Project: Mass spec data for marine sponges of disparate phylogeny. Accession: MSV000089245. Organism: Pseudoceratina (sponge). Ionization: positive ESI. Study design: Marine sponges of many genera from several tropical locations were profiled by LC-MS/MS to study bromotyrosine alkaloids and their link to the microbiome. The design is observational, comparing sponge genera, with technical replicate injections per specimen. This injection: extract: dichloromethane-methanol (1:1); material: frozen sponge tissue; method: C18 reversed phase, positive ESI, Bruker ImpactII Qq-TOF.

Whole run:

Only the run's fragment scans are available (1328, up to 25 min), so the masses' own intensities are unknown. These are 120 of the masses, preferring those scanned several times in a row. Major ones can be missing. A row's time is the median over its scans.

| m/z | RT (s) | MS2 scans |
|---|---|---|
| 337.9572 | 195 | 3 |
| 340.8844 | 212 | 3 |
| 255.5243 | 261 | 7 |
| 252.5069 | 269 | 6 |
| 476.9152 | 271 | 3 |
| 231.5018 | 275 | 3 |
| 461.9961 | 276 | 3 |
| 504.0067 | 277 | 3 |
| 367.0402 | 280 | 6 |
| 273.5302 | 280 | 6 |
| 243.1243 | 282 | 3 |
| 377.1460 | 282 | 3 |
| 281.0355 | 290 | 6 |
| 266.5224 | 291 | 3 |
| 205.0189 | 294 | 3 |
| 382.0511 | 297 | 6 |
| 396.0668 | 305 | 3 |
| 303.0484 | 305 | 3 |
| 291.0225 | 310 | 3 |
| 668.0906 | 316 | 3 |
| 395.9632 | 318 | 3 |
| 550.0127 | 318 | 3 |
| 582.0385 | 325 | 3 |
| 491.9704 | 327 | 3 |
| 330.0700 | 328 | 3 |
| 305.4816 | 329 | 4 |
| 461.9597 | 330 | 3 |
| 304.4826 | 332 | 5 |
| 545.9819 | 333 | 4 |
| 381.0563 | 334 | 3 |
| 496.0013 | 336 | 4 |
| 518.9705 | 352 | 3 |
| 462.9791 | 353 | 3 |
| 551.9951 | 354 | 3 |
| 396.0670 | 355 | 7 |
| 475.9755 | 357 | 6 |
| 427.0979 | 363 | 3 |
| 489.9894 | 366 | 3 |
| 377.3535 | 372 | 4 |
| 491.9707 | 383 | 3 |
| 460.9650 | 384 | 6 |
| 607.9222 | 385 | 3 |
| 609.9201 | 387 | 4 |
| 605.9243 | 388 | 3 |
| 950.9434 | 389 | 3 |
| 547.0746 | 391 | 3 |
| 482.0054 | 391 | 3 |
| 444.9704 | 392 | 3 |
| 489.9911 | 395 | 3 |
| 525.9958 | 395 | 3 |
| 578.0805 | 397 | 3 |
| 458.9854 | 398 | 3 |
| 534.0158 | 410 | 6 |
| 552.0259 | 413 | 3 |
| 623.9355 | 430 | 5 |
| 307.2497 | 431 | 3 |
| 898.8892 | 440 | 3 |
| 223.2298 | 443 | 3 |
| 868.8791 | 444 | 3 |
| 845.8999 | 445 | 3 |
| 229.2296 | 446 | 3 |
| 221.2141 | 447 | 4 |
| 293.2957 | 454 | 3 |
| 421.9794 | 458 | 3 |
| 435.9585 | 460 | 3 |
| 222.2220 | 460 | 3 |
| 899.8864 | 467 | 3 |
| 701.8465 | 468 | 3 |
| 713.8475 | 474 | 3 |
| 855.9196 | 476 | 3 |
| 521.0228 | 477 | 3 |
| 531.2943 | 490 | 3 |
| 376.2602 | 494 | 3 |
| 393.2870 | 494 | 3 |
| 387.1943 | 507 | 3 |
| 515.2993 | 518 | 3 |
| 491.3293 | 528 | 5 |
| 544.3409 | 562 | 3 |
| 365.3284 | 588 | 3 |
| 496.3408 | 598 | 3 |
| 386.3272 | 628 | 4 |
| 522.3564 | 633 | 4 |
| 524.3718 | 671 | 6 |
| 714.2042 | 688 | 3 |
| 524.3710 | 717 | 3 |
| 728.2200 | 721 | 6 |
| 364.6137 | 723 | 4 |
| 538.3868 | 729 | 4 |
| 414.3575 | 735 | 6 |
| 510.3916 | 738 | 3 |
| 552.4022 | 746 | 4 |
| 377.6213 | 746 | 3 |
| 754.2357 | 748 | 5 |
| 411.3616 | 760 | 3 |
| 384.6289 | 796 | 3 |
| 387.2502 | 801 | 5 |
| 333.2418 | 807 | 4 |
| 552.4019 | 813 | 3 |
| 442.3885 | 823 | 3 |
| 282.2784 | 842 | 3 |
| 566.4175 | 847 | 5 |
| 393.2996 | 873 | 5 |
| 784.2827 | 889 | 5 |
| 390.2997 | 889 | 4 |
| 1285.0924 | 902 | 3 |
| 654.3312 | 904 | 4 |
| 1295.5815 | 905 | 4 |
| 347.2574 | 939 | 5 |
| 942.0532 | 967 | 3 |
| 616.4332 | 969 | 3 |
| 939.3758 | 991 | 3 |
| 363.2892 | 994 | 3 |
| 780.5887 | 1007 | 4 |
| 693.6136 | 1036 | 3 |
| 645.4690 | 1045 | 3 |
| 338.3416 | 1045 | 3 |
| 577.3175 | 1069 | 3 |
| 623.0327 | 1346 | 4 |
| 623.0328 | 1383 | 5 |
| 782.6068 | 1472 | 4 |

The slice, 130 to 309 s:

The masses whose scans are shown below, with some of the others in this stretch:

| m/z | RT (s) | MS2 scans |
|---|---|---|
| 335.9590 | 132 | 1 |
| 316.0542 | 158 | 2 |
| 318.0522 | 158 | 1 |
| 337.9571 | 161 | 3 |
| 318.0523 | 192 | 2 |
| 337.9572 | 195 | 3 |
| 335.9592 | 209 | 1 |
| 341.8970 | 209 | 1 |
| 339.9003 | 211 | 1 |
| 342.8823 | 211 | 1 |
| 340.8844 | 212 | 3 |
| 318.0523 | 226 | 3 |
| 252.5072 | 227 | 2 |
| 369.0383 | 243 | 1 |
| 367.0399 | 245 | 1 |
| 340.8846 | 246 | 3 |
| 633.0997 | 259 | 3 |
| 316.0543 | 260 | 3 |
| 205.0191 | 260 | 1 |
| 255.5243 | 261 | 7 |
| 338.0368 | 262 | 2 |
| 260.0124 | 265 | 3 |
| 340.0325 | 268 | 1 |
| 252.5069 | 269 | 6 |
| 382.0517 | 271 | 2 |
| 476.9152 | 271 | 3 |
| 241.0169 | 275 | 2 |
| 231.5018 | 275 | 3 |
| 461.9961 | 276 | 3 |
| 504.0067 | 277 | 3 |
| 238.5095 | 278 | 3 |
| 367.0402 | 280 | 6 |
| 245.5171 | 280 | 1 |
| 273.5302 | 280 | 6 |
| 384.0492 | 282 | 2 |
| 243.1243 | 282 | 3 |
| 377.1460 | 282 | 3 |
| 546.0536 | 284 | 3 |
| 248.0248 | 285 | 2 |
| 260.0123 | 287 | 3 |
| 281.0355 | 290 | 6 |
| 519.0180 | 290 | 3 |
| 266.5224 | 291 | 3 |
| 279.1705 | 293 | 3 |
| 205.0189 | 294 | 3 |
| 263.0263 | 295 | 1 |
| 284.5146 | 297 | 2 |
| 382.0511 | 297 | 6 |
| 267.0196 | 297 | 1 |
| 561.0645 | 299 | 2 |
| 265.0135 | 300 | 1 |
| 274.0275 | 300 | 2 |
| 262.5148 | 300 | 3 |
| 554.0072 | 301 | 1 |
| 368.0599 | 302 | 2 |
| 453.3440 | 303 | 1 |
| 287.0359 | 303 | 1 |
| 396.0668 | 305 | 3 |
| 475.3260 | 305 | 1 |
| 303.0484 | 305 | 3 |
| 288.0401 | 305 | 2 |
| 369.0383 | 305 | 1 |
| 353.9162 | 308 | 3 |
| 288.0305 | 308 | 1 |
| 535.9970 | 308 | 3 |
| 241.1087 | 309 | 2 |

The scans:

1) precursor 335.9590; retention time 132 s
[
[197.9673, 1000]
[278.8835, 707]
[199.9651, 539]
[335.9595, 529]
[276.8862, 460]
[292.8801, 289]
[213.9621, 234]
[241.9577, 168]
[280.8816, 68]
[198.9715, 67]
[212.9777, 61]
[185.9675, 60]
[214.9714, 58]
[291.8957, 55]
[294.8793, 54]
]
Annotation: Reads as inorganic or metal-containing ion.

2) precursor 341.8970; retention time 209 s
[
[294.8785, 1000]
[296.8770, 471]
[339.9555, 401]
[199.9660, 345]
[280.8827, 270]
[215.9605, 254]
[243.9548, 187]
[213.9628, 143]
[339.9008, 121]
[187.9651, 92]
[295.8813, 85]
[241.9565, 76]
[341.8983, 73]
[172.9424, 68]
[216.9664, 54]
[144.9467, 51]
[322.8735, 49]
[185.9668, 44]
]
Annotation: Reads as inorganic or metal-containing ion.

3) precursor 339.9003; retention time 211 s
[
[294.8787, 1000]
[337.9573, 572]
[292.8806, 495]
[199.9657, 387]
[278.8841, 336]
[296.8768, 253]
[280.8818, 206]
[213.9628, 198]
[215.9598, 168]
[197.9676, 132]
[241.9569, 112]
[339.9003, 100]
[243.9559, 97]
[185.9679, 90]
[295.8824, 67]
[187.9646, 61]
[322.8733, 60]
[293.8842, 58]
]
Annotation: Reads as inorganic or metal-containing ion.

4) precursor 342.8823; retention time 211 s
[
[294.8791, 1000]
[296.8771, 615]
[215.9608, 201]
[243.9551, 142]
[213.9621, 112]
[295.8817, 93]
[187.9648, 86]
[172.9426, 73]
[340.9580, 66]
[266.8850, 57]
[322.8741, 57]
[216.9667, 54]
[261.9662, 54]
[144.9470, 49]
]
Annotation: Reads as inorganic or metal-containing ion.

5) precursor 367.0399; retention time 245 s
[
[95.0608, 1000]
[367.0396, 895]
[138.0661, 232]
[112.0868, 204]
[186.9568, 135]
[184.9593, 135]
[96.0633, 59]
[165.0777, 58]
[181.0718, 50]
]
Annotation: [M+H]+ of C14H15BrN4O3; best candidate, uncertain: O=C(NCCc1cnc[nH]1)C(Cc1ccc(O)c(Br)c1)=NO.
Ranked candidates for C14H15BrN4O3 [M+H]+: O=C(NCCc1cnc[nH]1)C(Cc1ccc(O)c(Br)c1)=NO 0.55; other 0.45

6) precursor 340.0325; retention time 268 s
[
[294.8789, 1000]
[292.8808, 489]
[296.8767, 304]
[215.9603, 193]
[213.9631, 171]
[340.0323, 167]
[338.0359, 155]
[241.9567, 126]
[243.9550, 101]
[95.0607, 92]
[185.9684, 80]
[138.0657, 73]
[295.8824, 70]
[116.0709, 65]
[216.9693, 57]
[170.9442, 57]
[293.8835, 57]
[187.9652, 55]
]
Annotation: Low-mass fragments fit 116.0709 C5H10NO2+, 95.0607 C5H7N2+.

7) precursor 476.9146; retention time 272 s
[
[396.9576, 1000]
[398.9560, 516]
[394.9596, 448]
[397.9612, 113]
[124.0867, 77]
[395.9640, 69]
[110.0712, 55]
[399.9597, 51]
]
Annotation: Reads as inorganic or metal-containing ion.

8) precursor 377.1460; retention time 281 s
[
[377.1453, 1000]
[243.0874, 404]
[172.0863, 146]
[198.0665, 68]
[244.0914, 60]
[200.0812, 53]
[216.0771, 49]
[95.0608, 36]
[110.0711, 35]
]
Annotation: C17H20N4O6, seen as [M+H]+; assigned to Riboflavin, Cc1cc2nc3c(=O)[nH]c(=O)nc-3n(CC(O)C(O)C(O)CO)c2cc1C.
Ranked candidates for C17H20N4O6 [M+H]+: Riboflavin, Cc1cc2nc3c(=O)[nH]c(=O)nc-3n(CC(O)C(O)C(O)CO)c2cc1C 0.94; other 0.06

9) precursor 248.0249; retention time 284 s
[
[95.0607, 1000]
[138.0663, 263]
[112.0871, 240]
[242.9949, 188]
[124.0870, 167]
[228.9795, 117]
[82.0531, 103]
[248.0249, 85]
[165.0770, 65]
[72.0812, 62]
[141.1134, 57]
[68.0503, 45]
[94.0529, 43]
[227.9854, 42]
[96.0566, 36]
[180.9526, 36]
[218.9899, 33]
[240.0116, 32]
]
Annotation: Formula candidates: C8H11ClN3O2S+, score 0.26.

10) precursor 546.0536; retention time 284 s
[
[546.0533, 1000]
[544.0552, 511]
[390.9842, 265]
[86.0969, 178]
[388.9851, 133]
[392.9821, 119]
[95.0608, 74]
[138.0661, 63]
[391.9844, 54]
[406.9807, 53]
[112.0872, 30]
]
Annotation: Low-mass fragments fit 95.0608 C5H7N2+, 86.0969 C5H12N+. Often a marker: 86.0969 (leucine or isoleucine immonium); isomers are possible.

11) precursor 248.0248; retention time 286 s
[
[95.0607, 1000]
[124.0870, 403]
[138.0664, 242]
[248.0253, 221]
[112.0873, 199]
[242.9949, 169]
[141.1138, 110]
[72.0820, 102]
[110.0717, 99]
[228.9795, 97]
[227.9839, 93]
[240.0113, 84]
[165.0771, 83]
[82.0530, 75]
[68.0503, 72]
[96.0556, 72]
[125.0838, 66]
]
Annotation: Formula candidates: C8H11ClN3O2S+, score 0.25. Low-mass fragments fit 68.0503 C4H6N+.

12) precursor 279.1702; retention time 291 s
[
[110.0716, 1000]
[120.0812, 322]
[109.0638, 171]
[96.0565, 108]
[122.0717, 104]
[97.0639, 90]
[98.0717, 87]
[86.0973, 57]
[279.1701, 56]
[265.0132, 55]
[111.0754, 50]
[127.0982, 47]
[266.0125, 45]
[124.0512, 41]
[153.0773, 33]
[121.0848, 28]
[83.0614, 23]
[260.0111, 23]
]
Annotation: Tentatively 2-[[(2S)-2-amino-3-phenylpropanoyl]amino]hexanoic acid, CCCCC(NC(=O)C(N)Cc1ccccc1)C(=O)O or a related isomer (C15H22N2O3, [M+H]+). Class: Carboxylic acids and derivatives. This scan alone may not settle the call.

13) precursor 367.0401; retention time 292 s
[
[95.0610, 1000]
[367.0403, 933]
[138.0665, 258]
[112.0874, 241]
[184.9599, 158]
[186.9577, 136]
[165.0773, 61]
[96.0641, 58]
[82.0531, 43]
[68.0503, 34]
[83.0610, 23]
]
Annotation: [M+H]+ of C14H15BrN4O3; best candidate, uncertain: O=C(NCCc1cnc[nH]1)C(Cc1ccc(O)c(Br)c1)=NO.
Ranked candidates for C14H15BrN4O3 [M+H]+: O=C(NCCc1cnc[nH]1)C(Cc1ccc(O)c(Br)c1)=NO 0.55; other 0.45

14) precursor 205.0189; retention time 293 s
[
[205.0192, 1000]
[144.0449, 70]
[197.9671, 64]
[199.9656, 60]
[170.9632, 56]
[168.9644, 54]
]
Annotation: Reads as inorganic or metal-containing ion. This scan alone may not settle the call.

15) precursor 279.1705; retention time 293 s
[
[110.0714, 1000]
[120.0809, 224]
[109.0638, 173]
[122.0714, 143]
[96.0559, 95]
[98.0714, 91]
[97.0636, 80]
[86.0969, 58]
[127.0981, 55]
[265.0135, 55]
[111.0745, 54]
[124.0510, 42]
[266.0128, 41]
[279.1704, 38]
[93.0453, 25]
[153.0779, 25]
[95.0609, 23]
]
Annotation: Tentatively 2-[[(2S)-2-amino-3-phenylpropanoyl]amino]hexanoic acid, CCCCC(NC(=O)C(N)Cc1ccccc1)C(=O)O or a related isomer (C15H22N2O3, [M+H]+). Class: Carboxylic acids and derivatives. This scan alone may not settle the call.

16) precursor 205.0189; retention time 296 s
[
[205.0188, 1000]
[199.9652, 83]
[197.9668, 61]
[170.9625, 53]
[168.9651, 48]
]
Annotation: Reads as inorganic or metal-containing ion.

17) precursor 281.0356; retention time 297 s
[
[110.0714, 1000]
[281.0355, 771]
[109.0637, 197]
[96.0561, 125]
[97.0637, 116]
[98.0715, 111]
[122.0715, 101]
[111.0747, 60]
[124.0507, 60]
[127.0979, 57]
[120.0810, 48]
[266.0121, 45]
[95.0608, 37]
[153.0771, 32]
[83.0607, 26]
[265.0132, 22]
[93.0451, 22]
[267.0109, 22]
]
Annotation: Formula candidates: C8H14N2O5PS+, score 0.14.

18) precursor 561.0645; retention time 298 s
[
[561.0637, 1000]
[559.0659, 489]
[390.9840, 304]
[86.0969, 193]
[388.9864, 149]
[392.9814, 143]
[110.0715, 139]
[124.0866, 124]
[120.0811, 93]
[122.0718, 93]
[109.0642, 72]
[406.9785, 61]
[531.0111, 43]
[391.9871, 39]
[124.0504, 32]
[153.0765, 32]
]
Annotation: Low-mass fragments fit 120.0811 C8H10N+, 86.0969 C5H12N+. Often a marker: 120.0811 (phenylalanine immonium), 86.0969 (leucine or isoleucine immonium); isomers are possible.

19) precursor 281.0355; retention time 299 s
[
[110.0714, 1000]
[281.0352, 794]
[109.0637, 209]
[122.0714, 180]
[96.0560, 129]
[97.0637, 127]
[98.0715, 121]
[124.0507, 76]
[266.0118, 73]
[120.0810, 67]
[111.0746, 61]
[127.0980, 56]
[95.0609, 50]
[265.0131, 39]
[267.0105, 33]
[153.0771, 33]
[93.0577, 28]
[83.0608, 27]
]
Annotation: Formula candidates: C12H11Cl2N4+, score 0.16. Low-mass fragments fit 95.0609 C5H7N2+.

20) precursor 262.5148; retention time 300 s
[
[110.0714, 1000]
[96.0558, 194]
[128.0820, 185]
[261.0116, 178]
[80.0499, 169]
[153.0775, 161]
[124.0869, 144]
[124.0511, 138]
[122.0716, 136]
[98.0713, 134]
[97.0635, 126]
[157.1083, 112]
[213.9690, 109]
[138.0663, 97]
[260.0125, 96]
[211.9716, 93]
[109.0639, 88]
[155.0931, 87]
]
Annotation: No annotation.

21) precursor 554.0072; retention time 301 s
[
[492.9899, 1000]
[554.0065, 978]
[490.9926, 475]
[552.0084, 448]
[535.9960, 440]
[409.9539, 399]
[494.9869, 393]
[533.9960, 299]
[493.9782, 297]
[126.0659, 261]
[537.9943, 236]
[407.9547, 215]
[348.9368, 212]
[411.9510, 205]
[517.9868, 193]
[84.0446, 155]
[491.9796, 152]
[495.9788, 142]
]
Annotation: Mass differences fit H2O to 535.9960, 2 H2O to 517.9868. Low-mass fragments fit 84.0446 C4H6NO+. Often a marker: 84.0446 (glutamate or glutamine fragment); isomers are possible.

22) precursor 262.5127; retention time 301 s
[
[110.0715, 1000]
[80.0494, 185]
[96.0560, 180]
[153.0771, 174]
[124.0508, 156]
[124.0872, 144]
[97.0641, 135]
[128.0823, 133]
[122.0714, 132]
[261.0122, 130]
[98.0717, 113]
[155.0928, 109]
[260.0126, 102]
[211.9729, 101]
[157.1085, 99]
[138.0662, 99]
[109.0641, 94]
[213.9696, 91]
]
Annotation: No confident match or formula.

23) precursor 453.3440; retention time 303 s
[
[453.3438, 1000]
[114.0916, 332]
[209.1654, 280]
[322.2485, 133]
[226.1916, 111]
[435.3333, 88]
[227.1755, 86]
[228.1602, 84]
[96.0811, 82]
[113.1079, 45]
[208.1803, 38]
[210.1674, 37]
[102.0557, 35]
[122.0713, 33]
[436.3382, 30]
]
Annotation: Ion formula C24H45N4O4+; adduct and structure open. Class: Lactams.

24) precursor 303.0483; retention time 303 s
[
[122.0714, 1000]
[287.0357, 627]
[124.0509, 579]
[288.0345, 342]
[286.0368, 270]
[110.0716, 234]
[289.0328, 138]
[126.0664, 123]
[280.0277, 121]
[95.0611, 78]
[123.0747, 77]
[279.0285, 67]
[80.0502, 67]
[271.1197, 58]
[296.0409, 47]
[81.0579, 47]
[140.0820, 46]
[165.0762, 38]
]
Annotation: Ion formula C13H17BrN2Na+; adduct and structure open. This ion alone may not settle the call. Some main peaks are unassigned, so the spectrum may be mixed.

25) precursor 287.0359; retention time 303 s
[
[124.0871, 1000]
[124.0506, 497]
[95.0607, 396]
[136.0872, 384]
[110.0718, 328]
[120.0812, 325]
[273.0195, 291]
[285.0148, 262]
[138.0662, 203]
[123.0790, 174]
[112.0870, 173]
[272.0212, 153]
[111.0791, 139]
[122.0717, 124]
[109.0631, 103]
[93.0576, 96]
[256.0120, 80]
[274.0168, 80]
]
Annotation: Formula candidates: C10H12ClN4O2S+, score 0.37. Low-mass fragments fit 120.0812 C8H10N+, 95.0607 C5H7N2+. Often a marker: 120.0812 (phenylalanine immonium); isomers are possible.

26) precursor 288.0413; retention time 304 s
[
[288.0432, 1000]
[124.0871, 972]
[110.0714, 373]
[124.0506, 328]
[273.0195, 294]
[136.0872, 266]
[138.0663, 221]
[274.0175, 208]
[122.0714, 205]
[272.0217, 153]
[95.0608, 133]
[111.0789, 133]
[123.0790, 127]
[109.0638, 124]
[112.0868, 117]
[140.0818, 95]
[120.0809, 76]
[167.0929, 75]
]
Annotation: Formula candidates: C10H12Cl2N5O+, score 0.53. Top candidate: [M+H]+ of C10H11Cl2N5O. Low-mass fragments fit 95.0608 C5H7N2+.

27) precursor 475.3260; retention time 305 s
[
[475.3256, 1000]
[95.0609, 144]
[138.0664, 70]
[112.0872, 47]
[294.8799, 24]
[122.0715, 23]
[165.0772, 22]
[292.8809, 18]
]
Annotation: Likely O=C1CCCCCNC(=O)CCCCCNC(=O)CCCCCNC(=O)CCCCCN1 (C24H44N4O4, [M+Na]+). Class: Lactams. This ion alone may not settle the call.

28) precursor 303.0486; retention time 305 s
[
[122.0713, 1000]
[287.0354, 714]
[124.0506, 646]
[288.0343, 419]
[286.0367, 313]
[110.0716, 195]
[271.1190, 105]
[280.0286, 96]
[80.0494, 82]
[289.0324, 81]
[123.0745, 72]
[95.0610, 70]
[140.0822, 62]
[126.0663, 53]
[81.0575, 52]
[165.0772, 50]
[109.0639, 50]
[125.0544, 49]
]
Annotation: Tentative composition C13H17BrN2Na+. This ion alone may not settle the call. Some main peaks are unassigned, so the spectrum may be mixed.

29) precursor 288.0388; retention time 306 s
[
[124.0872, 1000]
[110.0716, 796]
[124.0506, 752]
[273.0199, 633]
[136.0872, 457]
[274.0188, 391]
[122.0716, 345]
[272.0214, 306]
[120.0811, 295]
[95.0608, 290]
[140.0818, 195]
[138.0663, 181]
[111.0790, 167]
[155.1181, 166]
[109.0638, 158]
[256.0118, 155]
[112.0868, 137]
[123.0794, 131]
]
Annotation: Mass differences fit CH4O to 256.0118. Low-mass fragments fit 95.0608 C5H7N2+.

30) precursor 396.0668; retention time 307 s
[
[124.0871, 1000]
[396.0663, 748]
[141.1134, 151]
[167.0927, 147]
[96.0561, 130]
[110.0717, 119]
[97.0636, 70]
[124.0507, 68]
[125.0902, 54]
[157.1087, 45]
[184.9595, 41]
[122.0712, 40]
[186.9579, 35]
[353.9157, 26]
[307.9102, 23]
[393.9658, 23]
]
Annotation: Likely formula C15H18BrN5O3 ([M+H]+, ion C15H19BrN5O3+).
Ranked candidates for C15H18BrN5O3 [M+H]+: N=c1[nH]cc(CCCNC(=O)C(Cc2ccc(O)c(Br)c2)=NO)[nH]1 (in silico) 0.22; other 0.78

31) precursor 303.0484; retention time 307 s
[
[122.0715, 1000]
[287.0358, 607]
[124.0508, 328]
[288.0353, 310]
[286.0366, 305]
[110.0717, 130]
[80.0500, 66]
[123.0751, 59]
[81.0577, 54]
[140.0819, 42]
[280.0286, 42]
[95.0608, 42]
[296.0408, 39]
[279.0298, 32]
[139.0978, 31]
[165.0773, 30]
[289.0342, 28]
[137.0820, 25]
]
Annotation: Tentative composition C13H17BrN2Na+. This ion alone may not settle the call. Some main peaks are unassigned, so the spectrum may be mixed.

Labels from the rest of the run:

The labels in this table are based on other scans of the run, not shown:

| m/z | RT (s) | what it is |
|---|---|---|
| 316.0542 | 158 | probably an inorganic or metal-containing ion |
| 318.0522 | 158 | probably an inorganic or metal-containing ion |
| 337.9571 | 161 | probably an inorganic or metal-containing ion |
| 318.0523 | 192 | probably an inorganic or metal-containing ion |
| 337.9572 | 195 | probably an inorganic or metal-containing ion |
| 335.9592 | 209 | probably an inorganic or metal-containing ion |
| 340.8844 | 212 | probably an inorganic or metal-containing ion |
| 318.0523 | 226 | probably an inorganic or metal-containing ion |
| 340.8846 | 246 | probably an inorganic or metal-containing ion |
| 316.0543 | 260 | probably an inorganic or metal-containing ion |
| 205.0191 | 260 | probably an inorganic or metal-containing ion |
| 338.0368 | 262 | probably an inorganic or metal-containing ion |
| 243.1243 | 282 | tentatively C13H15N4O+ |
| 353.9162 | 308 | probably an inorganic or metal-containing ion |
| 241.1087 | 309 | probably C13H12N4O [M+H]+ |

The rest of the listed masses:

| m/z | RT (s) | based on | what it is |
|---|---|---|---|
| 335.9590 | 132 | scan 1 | probably an inorganic or metal-containing ion |
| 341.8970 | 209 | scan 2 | probably an inorganic or metal-containing ion |
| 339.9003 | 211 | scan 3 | probably an inorganic or metal-containing ion |
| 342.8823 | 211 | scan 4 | probably an inorganic or metal-containing ion |
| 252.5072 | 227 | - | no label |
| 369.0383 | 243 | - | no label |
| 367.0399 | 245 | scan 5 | tentatively O=C(NCCc1cnc[nH]1)C(Cc1ccc(O)c(Br)c1)=NO, C14H15BrN4O3 [M+H]+ |
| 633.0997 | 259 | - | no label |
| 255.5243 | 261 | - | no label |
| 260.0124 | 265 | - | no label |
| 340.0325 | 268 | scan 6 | no label |
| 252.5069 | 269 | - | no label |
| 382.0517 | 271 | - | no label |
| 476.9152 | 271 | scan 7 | probably an inorganic or metal-containing ion |
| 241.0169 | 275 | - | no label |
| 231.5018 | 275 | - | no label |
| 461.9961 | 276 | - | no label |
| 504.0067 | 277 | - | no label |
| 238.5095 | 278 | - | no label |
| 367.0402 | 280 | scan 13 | tentatively O=C(NCCc1cnc[nH]1)C(Cc1ccc(O)c(Br)c1)=NO, C14H15BrN4O3 [M+H]+ |
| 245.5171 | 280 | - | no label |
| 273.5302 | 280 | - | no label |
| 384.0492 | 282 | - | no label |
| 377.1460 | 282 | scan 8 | Riboflavin, C17H20N4O6 [M+H]+ |
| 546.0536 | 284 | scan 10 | no label |
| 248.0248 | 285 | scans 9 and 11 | no label |
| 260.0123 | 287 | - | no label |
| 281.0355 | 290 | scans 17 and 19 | no label |
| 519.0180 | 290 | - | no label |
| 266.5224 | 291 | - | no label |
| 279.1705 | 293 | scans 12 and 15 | tentatively 2-[[(2S)-2-amino-3-phenylpropanoyl]amino]hexanoic acid or an isomer, C15H22N2O3 [M+H]+ |
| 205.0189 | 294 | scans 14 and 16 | probably an inorganic or metal-containing ion |
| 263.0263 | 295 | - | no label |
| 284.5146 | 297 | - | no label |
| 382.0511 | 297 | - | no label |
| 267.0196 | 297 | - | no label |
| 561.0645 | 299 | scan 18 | no label |
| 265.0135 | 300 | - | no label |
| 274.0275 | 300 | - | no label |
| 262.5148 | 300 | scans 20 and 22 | no label |
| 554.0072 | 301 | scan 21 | no label |
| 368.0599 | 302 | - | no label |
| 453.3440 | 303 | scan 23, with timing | probably [M+H]+ of the molecule that gives 475.3260 (likely O=C1CCCCCNC(=O)CCCCCNC(=O)CCCCCNC(=O)CCCCCN1), usually a lab contaminant |
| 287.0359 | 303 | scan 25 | no label |
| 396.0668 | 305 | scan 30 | probably C15H18BrN5O3 [M+H]+ |
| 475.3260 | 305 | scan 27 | likely O=C1CCCCCNC(=O)CCCCCNC(=O)CCCCCNC(=O)CCCCCN1, C24H44N4O4 [M+Na]+, usually a lab contaminant |
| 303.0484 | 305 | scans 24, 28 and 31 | probably C13H17BrN2Na+ (the spectrum may be mixed) |
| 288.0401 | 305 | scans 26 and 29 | no label |
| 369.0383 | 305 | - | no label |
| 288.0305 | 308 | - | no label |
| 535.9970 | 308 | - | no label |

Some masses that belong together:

- At 305 s, 2 masses probably come from one molecule, likely O=C1CCCCCNC(=O)CCCCCNC(=O)CCCCCNC(=O)CCCCCN1 (C24H44N4O4), usually a lab contaminant: 475.3260 [M+Na]+ and 453.3440 [M+H]+.